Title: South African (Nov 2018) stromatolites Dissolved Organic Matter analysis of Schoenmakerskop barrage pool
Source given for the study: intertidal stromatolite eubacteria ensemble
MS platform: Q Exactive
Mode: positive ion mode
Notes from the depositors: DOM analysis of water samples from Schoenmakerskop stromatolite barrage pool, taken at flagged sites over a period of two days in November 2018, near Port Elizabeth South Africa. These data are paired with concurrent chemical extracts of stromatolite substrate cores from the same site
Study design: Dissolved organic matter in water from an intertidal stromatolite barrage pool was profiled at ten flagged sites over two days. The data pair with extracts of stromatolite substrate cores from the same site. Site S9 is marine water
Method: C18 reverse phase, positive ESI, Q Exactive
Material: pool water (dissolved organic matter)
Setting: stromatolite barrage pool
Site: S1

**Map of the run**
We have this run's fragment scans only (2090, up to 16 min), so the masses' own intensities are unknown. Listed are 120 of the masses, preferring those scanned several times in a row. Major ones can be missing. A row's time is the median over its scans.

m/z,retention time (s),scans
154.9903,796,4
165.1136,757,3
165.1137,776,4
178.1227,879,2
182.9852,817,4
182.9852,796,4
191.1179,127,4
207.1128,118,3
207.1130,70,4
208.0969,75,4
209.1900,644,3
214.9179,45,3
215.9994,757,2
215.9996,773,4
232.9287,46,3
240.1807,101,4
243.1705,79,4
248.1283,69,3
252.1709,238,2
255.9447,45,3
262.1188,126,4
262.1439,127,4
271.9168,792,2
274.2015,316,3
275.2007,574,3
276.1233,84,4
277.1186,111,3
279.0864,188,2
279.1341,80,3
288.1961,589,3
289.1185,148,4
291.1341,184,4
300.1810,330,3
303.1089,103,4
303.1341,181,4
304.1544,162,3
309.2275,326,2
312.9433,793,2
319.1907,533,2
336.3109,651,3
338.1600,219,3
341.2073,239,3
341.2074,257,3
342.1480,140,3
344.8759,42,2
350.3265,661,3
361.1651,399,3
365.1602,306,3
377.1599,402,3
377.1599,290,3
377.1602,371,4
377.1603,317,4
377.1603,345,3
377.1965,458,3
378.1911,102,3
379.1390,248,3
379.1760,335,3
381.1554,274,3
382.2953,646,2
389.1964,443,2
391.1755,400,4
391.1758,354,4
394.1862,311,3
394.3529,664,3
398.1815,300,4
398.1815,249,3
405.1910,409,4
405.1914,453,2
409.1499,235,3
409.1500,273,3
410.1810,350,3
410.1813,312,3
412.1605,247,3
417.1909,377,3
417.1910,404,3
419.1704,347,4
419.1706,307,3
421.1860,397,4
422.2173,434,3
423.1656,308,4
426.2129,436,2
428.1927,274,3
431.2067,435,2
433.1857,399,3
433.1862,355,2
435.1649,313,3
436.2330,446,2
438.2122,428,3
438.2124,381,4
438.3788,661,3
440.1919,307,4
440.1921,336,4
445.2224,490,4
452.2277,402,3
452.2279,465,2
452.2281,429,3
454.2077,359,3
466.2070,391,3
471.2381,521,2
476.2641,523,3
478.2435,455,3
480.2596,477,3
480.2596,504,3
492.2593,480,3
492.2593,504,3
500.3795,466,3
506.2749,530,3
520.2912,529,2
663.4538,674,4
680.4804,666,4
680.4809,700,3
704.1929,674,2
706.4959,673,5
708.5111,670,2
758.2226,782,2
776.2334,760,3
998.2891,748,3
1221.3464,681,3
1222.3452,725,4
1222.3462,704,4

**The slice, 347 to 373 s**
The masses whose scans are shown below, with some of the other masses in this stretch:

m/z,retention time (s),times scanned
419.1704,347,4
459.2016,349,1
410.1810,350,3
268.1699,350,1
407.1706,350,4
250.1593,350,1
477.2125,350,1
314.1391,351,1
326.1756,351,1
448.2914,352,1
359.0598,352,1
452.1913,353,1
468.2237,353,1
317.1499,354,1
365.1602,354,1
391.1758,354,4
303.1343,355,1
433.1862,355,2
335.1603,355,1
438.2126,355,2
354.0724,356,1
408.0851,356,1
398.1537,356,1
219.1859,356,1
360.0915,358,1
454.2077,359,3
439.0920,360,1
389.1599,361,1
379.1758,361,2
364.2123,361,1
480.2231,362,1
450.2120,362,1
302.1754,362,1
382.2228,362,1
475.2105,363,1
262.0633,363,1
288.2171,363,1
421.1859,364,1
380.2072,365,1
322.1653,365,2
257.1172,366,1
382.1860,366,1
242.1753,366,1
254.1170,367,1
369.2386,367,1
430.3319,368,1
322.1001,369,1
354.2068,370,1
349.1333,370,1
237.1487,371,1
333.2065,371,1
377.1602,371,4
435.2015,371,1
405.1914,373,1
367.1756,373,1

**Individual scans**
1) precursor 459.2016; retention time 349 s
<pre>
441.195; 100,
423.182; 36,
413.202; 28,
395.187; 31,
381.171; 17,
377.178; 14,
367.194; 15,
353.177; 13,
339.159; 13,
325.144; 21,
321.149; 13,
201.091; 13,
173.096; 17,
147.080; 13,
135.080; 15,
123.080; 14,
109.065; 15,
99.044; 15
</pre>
Low-mass fragments fit 135.080 C9H11O+, 123.080 C8H11O+, 109.065 C7H9O+, 99.044 C5H7O2+.

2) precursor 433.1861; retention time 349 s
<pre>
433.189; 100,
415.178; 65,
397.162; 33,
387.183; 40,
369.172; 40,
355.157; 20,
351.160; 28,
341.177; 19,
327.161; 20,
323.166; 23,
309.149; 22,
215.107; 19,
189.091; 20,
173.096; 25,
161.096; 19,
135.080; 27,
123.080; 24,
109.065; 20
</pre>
Low-mass fragments fit 161.096 C11H13O+, 135.080 C9H11O+, 123.080 C8H11O+, 109.065 C7H9O+.

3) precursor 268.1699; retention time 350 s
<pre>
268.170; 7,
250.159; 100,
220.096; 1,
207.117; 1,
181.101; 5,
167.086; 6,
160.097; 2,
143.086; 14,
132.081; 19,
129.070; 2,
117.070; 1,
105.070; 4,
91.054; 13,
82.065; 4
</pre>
Neutral formula C18H21NO ([M+H]+); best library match Azacyclonol, SMILES OC(c1ccccc1)(c1ccccc1)C1CCNCC1.
Peak assignments:
  268.170: C18H22NO+ (precursor)
  250.159: C18H20N+ (H2O lost)
  207.117: C16H15+ (C2H7NO lost)
  181.101: C14H13+ (C4H9NO lost)
  167.086: C13H11+ (C5H11NO lost)
  143.086: C11H11+ (C7H11NO lost)
  132.081: C9H10N+ (C9H12O lost)
  105.070: C8H9+ (C10H13NO lost)
  91.054: C7H7+ (C11H15NO lost)

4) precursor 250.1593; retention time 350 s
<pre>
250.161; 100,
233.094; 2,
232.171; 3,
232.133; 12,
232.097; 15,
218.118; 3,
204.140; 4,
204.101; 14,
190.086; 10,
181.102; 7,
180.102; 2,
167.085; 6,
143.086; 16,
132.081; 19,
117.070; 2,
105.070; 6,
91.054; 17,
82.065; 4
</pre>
Comes out with scan 3, and the two masses fit one molecule, C18H21NO, as [M+H]+ there and [M+H-H2O]+ here. From this scan alone: Ranked ion formulas (unconfirmed): C18H20N+, score 0.73. The first would be C18H19N as [M+H]+. Assuming C18H20N+: fragment formulas: 181.102 C14H13+, 167.085 C13H11+, 143.086 C11H11+, 132.081 C9H10N+, 117.070 C9H9+, 105.070 C8H9+, 91.054 C7H7+, 82.065 C5H8N+.

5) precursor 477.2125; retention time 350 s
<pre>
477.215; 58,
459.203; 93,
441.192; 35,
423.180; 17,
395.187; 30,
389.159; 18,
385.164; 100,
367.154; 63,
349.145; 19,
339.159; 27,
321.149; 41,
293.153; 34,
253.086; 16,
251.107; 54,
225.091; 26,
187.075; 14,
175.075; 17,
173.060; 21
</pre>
Losses from the precursor: 3 H2O to 423.180. Ranked ion formulas (unconfirmed): C26H29N4O5+, score 0.12.

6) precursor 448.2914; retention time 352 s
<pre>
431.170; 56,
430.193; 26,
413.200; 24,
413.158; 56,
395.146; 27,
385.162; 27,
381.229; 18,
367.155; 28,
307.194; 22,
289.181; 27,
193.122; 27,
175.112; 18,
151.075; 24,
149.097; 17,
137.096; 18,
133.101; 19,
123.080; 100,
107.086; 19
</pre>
Low-mass fragments fit 149.097 C10H13O+, 137.096 C9H13O+, 133.101 C10H13+, 123.080 C8H11O+, 107.086 C8H11+.

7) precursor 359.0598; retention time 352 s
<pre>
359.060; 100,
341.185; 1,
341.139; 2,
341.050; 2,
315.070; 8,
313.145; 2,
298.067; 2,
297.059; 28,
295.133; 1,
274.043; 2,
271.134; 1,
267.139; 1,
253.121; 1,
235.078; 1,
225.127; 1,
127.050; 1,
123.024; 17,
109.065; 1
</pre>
Ion C18H13ClFN2O3+, likely [M+H]+ of C18H12ClFN2O3; structure open.
Peak assignments:
  359.060: C18H13ClFN2O3+ (precursor)
  315.070: C17H13ClFN2O+ (CO2 lost)
  297.059: C17H11ClFN2+ (CH2O3 lost)
  274.043: C15H10ClFNO+ (C3H3NO2 lost)
  123.024: C7H4FO+
Chance of each structure for C18H12ClFN2O3 [M+H]+:
  10% Cc1ncc(C(=O)O)n1-c1ccc(Cl)cc1C(=O)c1ccccc1F
  90% something else

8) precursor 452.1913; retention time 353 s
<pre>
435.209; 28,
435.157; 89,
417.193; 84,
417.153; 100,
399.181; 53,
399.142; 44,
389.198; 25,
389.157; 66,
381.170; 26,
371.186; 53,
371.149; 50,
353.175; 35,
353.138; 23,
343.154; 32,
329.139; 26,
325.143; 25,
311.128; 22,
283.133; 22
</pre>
Best ion formula, uncertain: C22H30NO9+. This ion alone may not settle the call.
Peak assignments:
  417.153: C22H25O8+ (H2O + NH3 lost)
  371.149: C21H23O6+
  353.138: C21H21O5+
  343.154: C20H23O5+ (C2H7NO4 lost)
  329.139: C19H21O5+ (C3H9NO4 lost)
  325.143: C20H21O4+
  311.128: C19H19O4+
  283.133: C18H19O3+ (C4H11NO6 lost)

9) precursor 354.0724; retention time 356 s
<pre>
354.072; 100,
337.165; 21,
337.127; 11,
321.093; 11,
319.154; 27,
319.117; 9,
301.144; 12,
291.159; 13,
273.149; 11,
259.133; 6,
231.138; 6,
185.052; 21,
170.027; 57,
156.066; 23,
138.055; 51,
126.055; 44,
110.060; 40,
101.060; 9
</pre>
[M+H]+ of C15H13F2N3O3S; probably 4'-O-Demethyl pantoprazole sulfide, COc1c(CSc2nc3ccc(OC(F)F)cc3[nH]2)[nH]ccc1=O or a near isomer.
Peak assignments:
  354.072: C15H14F2N3O3S+ (precursor)
  321.093: C15H13F2N3O3+•
  185.052: C8H7F2N2O+ (C7H7NO2S lost)
  170.027: C7H8NO2S+ (C8H6F2N2O lost)
  138.055: C7H8NO2+
  126.055: C6H8NO2+
  110.060: C6H8NO+
  101.060: C5H9O2+
Chance of each structure for C15H13F2N3O3S [M+H]+:
  18% 4'-O-Demethyl pantoprazole sulfide, COc1c(CSc2nc3ccc(OC(F)F)cc3[nH]2)[nH]ccc1=O
  82% something else

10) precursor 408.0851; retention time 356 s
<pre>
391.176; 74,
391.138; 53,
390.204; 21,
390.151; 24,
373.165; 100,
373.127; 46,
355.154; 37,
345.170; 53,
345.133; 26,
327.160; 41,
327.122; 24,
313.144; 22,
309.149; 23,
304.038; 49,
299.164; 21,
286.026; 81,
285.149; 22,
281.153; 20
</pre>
Composition C19H19ClNO7+; not identified further. Much of the strong signal is not assigned to this ion.

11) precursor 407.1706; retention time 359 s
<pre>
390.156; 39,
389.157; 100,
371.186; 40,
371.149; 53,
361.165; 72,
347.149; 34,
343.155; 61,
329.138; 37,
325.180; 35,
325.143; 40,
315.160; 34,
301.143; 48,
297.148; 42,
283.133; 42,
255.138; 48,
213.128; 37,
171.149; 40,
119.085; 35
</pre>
Losses from the precursor: 2 H2O to 371.149, CH2O2 to 361.165, C2H4O2 to 347.149, CH2O2 + H2O to 343.155. Low-mass fragments fit 171.149 C9H19N2O+, 119.085 C9H11+.

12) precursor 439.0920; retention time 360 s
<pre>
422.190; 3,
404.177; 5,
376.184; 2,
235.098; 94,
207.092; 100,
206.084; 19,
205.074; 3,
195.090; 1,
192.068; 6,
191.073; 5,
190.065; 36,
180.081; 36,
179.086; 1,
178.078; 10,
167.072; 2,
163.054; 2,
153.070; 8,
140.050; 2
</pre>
Ranked ion formulas (unconfirmed): C17H19N4O8S+, score 0.53. The first would be C17H18N4O8S as [M+H]+.

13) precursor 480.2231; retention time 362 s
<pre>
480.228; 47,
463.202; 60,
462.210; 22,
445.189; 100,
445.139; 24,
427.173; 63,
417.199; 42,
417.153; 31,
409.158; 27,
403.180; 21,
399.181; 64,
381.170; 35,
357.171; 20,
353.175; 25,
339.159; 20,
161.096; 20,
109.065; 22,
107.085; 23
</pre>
Best ion formula, uncertain: C24H34NO9+.
Peak assignments:
  480.228: C24H34NO9+ (precursor)
  417.199: C19H31NO9+•
  399.181: C23H27O6+
  381.170: C23H25O5+
  357.171: C21H25O5+ (C3H9NO4 lost)
  353.175: C22H25O4+
  339.159: C21H23O4+
  161.096: C11H13O+
  109.065: C7H9O+
  107.085: C8H11+

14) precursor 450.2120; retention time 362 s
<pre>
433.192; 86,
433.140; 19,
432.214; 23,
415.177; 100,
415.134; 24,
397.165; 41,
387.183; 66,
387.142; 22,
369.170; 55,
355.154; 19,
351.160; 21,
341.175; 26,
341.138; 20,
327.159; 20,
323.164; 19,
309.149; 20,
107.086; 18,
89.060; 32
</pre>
Best ion formula, uncertain: C23H32NO8+.
Peak assignments:
  397.165: C23H25O6+ (2 H2O + NH3 lost)
  369.170: C22H25O5+
  355.154: C21H23O5+
  351.160: C22H23O4+
  341.175: C21H25O4+ (C2H7NO4 lost)
  341.138: C20H21O5+
  327.159: C20H23O4+ (C3H9NO4 lost)
  323.164: C21H23O3+
  309.149: C20H21O3+
  107.086: C8H11+
  89.060: C4H9O2+
Chance of each structure for C23H28O8 [M+NH4]+:
  22% CC1(C)OC(=O)C=CC2(C)C1CC(=O)C1(C)C2CCC2(C)C(C(=O)O)OC(=O)C3OC321
  78% something else

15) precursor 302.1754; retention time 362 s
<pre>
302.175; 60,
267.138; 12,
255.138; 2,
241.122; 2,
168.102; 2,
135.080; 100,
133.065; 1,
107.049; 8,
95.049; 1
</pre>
Composition C18H24NO3+; not identified further.
Peak assignments:
  302.175: C18H24NO3+ (precursor)
  267.138: C18H19O2+ (H2O + NH3 lost)
  135.080: C9H11O+ (C9H13NO2 lost)
  107.049: C7H7O+ (C11H17NO2 lost)

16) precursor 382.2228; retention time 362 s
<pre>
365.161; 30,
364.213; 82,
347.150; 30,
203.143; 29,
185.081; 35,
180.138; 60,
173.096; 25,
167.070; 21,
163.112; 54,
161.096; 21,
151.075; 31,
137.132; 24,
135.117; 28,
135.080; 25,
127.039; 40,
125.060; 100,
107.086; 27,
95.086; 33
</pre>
Composition C20H32NO6+; not identified further.
Peak assignments:
  364.213: C20H30NO5+ (H2O lost)
  203.143: C14H19O+ (C6H13NO5 lost)
  185.081: C9H13O4+ (C11H19NO2 lost)
  180.138: C11H18NO+
  173.096: C12H13O+
  167.070: C9H11O3+
  163.112: C11H15O+
  161.096: C11H13O+
  151.075: C9H11O2+
  137.132: C10H17+
  135.117: C10H15+
  135.080: C9H11O+
  127.039: C6H7O3+
  125.060: C7H9O2+
  107.086: C8H11+
  95.086: C7H11+

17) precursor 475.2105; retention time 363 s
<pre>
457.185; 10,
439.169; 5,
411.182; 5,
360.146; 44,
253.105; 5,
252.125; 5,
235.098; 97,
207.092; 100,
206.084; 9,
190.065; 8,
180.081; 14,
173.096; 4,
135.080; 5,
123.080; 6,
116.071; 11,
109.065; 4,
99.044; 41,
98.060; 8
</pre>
Ion C25H27N6O4+, likely [M+H]+ of C25H26N6O4; structure open.
Peak assignments:
  360.146: C20H18N5O2+ (C5H9NO2 lost)
  253.105: C9H13N6O3+
  252.125: C14H14N5+
  235.098: C14H11N4+
  207.092: C14H11N2+
  190.065: C14H8N+
  180.081: C13H10N+
  173.096: C12H13O+
  135.080: C9H11O+
  123.080: C8H11O+
  116.071: C5H10NO2+
  109.065: C7H9O+
  99.044: C5H7O2+
  98.060: C5H8NO+

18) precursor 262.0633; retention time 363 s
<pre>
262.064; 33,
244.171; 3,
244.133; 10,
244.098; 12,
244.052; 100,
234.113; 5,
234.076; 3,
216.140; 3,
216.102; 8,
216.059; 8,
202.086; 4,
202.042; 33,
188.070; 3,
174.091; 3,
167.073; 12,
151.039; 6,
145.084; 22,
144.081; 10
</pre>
Tentatively 3-(4-chlorophenyl)-3-pyridin-2-ylpropanoic acid, O=C(O)CC(c1ccc(Cl)cc1)c1ccccn1 (C14H12ClNO2, [M+H]+).
Peak assignments:
  262.064: C14H13ClNO2+ (precursor)
  244.052: C14H11ClNO+ (H2O lost)
  202.086: C12H12NO2+ (C2HCl lost)
  202.042: C12H9ClN+ (C2H4O2 lost)
  167.073: C12H9N+•
  144.081: C10H10N+ (C4H3ClO2 lost)
Chance of each structure for C14H12ClNO2 [M+H]+:
  63% 3-(4-chlorophenyl)-3-pyridin-2-ylpropanoic acid, O=C(O)CC(c1ccc(Cl)cc1)c1ccccn1
  37% something else

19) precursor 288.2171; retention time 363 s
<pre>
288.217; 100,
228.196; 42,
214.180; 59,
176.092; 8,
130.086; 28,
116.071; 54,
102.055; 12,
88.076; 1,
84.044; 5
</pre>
Composition C15H30NO4+; not identified further.
Peak assignments:
  288.217: C15H30NO4+ (precursor)
  228.196: C13H26NO2+ (C2H4O2 lost)
  214.180: C12H24NO2+ (C3H6O2 lost)
  176.092: C7H14NO4+ (C8H16 lost)
  130.086: C6H12NO2+ (C9H18O2 lost)
  116.071: C5H10NO2+ (C10H20O2 lost)
  102.055: C4H8NO2+ (C11H22O2 lost)
  84.044: C4H6NO+

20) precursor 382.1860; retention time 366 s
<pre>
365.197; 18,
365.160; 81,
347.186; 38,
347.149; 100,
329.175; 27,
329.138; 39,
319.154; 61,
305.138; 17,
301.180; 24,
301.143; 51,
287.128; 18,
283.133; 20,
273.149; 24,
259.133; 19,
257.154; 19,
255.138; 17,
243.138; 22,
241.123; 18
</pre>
Ion C19H28NO7+, likely [M+NH4]+ of C19H24O7; structure open.
Peak assignments:
  365.160: C19H25O7+ (NH3 lost)
  347.149: C19H23O6+ (H2O + NH3 lost)
  329.138: C19H21O5+ (2 H2O + NH3 lost)
  319.154: C18H23O5+ (CH5NO2 lost)
  305.138: C17H21O5+ (C2H7NO2 lost)
  301.143: C18H21O4+
  287.128: C17H19O4+
  283.133: C18H19O3+
  273.149: C17H21O3+ (C2H7NO4 lost)
  259.133: C16H19O3+ (C3H9NO4 lost)
  257.154: C17H21O2+ (C2H7NO5 lost)
  255.138: C17H19O2+
  243.138: C16H19O2+ (C3H9NO5 lost)
  241.123: C16H17O2+

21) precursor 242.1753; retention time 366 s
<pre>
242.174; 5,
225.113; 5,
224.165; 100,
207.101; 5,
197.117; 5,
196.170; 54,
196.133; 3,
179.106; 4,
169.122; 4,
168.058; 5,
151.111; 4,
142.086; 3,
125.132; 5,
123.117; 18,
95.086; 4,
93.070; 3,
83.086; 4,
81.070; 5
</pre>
Ion C13H24NO3+, likely [M+H]+ of C13H23NO3; structure open.
Peak assignments:
  242.174: C13H24NO3+ (precursor)
  224.165: C13H22NO2+ (H2O lost)
  197.117: C11H17O3+ (C2H7N lost)
  196.170: C12H22NO+ (CH2O2 lost)
  125.132: C9H17+ (C4H7NO3 lost)
  123.117: C9H15+ (C4H9NO3 lost)
  95.086: C7H11+ (C6H13NO3 lost)
  83.086: C6H11+ (C7H13NO3 lost)
  81.070: C6H9+ (C7H15NO3 lost)

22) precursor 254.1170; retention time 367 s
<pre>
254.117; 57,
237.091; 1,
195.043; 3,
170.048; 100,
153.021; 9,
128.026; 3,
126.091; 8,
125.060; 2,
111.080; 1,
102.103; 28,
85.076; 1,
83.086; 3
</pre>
[M+H]+, C11H16ClN5, CC(C)N=C(N)N=C(N)Nc1ccc(Cl)cc1, Proguanil [level 2].
Peak assignments:
  254.117: C11H17ClN5+ (precursor)
  237.091: C11H14ClN4+ (NH3 lost)
  195.043: C8H8ClN4+ (C3H9N lost)
  170.048: C7H9ClN3+ from *N=C(N)Nc1ccc(Cl)cc1
  153.021: C7H6ClN2+ (C4H11N3 lost)
  128.026: C6H7ClN+ from *Nc1ccc(Cl)cc1
  102.103: C4H12N3+ (C7H5ClN2 lost)
  85.076: C4H9N2+ from *C(N)=NC(C)C

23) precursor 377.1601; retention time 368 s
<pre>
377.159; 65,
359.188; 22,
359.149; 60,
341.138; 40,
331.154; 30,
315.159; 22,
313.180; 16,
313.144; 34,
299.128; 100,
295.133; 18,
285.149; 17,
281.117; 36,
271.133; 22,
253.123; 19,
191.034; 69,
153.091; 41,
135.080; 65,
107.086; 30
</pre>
Composition C20H25O7+; not identified further.
Peak assignments:
  377.159: C20H25O7+ (precursor)
  359.149: C20H23O6+ (H2O lost)
  341.138: C20H21O5+ (2 H2O lost)
  331.154: C19H23O5+ (CH2O2 lost)
  315.159: C19H23O4+ (CH2O3 lost)
  313.144: C19H21O4+ (CH2O2 + H2O lost)
  299.128: C18H19O4+ (C2H6O3 lost)
  295.133: C19H19O3+
  285.149: C18H21O3+ (C2H4O4 lost)
  281.117: C18H17O3+
  271.133: C17H19O3+ (C3H6O4 lost)
  253.123: C17H17O2+ (C3H8O5 lost)
  191.034: C10H7O4+ (C10H18O3 lost)
  153.091: C9H13O2+
  135.080: C9H11O+
  107.086: C8H11+

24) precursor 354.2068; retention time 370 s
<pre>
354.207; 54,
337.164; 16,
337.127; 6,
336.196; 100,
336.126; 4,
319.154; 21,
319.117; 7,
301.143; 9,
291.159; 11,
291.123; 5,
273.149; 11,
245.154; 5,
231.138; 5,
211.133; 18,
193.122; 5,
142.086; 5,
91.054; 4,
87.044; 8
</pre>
Composition C22H28NO3+; not identified further.
Peak assignments:
  354.207: C22H28NO3+ (precursor)
  336.196: C22H26NO2+ (H2O lost)
  273.149: C17H21O3+ (C5H7N lost)
  245.154: C16H21O2+ (C6H7NO lost)
  231.138: C15H19O2+ (C7H9NO lost)
  211.133: C12H19O3+ (C10H9N lost)
  193.122: C12H17O2+ (C10H11NO lost)
  142.086: C7H12NO2+
  91.054: C7H7+
  87.044: C4H7O2+

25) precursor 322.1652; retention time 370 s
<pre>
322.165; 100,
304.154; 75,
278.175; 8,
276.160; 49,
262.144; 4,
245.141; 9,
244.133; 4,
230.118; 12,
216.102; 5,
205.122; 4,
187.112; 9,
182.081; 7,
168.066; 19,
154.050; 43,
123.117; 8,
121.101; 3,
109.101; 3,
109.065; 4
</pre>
Ion C17H24NO5+, likely [M+H]+ of C17H23NO5; structure open.
Peak assignments:
  322.165: C17H24NO5+ (precursor)
  304.154: C17H22NO4+ (H2O lost)
  278.175: C16H24NO3+ (CO2 lost)
  276.160: C16H22NO3+ (CH2O2 lost)
  262.144: C15H20NO3+ (C2H4O2 lost)
  245.141: C15H19NO2+•
  244.133: C15H18NO2+ (C2H6O3 lost)
  230.118: C14H16NO2+ (C3H8O3 lost)
  216.102: C13H14NO2+ (C4H10O3 lost)
  205.122: C13H17O2+ (C4H7NO3 lost)
  187.112: C13H15O+ (C4H9NO4 lost)
  182.081: C9H12NO3+ (C8H12O2 lost)
  168.066: C8H10NO3+ (C9H14O2 lost)
  154.050: C7H8NO3+ (C10H16O2 lost)
  123.117: C9H15+ (C8H9NO5 lost)
  121.101: C9H13+
  109.101: C8H13+
  109.065: C7H9O+

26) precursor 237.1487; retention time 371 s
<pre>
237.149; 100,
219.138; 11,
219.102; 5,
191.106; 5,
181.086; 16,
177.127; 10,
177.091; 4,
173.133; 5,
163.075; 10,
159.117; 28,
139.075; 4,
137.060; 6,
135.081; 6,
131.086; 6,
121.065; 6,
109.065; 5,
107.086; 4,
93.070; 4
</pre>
Ion C14H21O3+, likely [M+H]+ of C14H20O3; structure open.
Peak assignments:
  237.149: C14H21O3+ (precursor)
  219.138: C14H19O2+ (H2O lost)
  191.106: C12H15O2+ (C2H6O lost)
  181.086: C10H13O3+ (C4H8 lost)
  177.127: C12H17O+ (C2H4O2 lost)
  177.091: C11H13O2+ (C3H8O lost)
  173.133: C13H17+ (CH2O2 + H2O lost)
  163.075: C10H11O2+ (C4H10O lost)
  159.117: C12H15+ (C2H6O3 lost)
  139.075: C8H11O2+ (C6H10O lost)
  137.060: C8H9O2+ (C6H12O lost)
  135.081: C9H11O+ (C5H10O2 lost)
  131.086: C10H11+ (C4H10O3 lost)
  121.065: C8H9O+ (C6H12O2 lost)
  109.065: C7H9O+ (C7H12O2 lost)
  107.086: C8H11+ (C6H10O3 lost)
  93.070: C7H9+ (C7H12O3 lost)

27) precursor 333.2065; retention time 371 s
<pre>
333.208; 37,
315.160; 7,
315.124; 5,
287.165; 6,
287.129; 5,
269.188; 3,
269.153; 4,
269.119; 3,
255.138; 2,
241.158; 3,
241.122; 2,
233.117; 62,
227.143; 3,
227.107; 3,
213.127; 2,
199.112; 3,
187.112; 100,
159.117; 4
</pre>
Composition C20H29O4+; not identified further.
Peak assignments:
  333.208: C20H29O4+ (precursor)
  287.165: C18H23O3+ (C2H6O lost)
  233.117: C14H17O3+ (C6H12O lost)
  187.112: C13H15O+ (C7H14O3 lost)

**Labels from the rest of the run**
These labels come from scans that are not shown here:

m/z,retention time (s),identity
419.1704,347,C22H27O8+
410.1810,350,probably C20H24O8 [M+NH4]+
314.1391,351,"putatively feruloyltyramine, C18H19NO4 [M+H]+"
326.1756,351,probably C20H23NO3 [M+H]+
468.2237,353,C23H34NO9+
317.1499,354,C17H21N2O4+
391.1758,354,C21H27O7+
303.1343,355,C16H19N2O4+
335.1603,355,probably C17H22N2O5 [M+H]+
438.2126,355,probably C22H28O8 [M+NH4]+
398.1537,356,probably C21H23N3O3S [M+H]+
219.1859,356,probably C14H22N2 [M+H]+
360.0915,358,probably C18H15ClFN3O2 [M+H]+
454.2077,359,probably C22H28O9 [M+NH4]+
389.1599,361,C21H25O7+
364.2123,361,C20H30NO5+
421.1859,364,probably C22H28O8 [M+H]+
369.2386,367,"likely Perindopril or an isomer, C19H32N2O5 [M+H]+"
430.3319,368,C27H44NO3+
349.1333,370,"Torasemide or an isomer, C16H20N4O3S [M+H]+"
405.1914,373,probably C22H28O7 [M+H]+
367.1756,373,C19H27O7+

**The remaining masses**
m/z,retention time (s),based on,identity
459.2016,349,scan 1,unknown
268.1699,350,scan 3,"putatively Azacyclonol, C18H21NO [M+H]+"
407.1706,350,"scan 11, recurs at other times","unknown (perhaps background, or a peak's tail)"
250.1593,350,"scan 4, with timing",probably [M+H-H2O]+ of the molecule that gives 268.1699 (putatively Azacyclonol)
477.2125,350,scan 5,unknown
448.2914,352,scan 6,unknown
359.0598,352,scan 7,probably C18H12ClFN2O3 [M+H]+
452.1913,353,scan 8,tentatively C22H30NO9+
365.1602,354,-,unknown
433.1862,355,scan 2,unknown
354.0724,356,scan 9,"likely 4'-O-Demethyl pantoprazole sulfide or an isomer, C15H13F2N3O3S [M+H]+"
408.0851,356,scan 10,probably C19H19ClNO7+ (the spectrum may be mixed)
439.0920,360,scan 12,unknown
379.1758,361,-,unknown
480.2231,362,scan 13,tentatively C24H34NO9+
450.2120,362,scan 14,tentatively C23H32NO8+
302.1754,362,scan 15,C18H24NO3+
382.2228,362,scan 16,C20H32NO6+
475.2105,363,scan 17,probably C25H26N6O4 [M+H]+
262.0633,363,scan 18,"tentatively 3-(4-chlorophenyl)-3-pyridin-2-ylpropanoic acid, C14H12ClNO2 [M+H]+"
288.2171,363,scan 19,C15H30NO4+
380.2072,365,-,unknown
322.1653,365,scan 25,probably C17H23NO5 [M+H]+
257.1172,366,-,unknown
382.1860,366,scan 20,probably C19H24O7 [M+NH4]+
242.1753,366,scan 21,probably C13H23NO3 [M+H]+
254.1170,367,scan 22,"putatively Proguanil, C11H16ClN5 [M+H]+"
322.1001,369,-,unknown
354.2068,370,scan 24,C22H28NO3+
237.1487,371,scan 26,probably C14H20O3 [M+H]+
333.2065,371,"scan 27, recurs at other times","C20H29O4+ (perhaps background, or a peak's tail)"
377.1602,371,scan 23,C20H25O7+
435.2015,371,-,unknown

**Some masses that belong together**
- At 350 s, 2 masses probably come from one molecule, putatively Azacyclonol (C18H21NO): 268.1699 [M+H]+ and 250.1593 [M+H-H2O]+.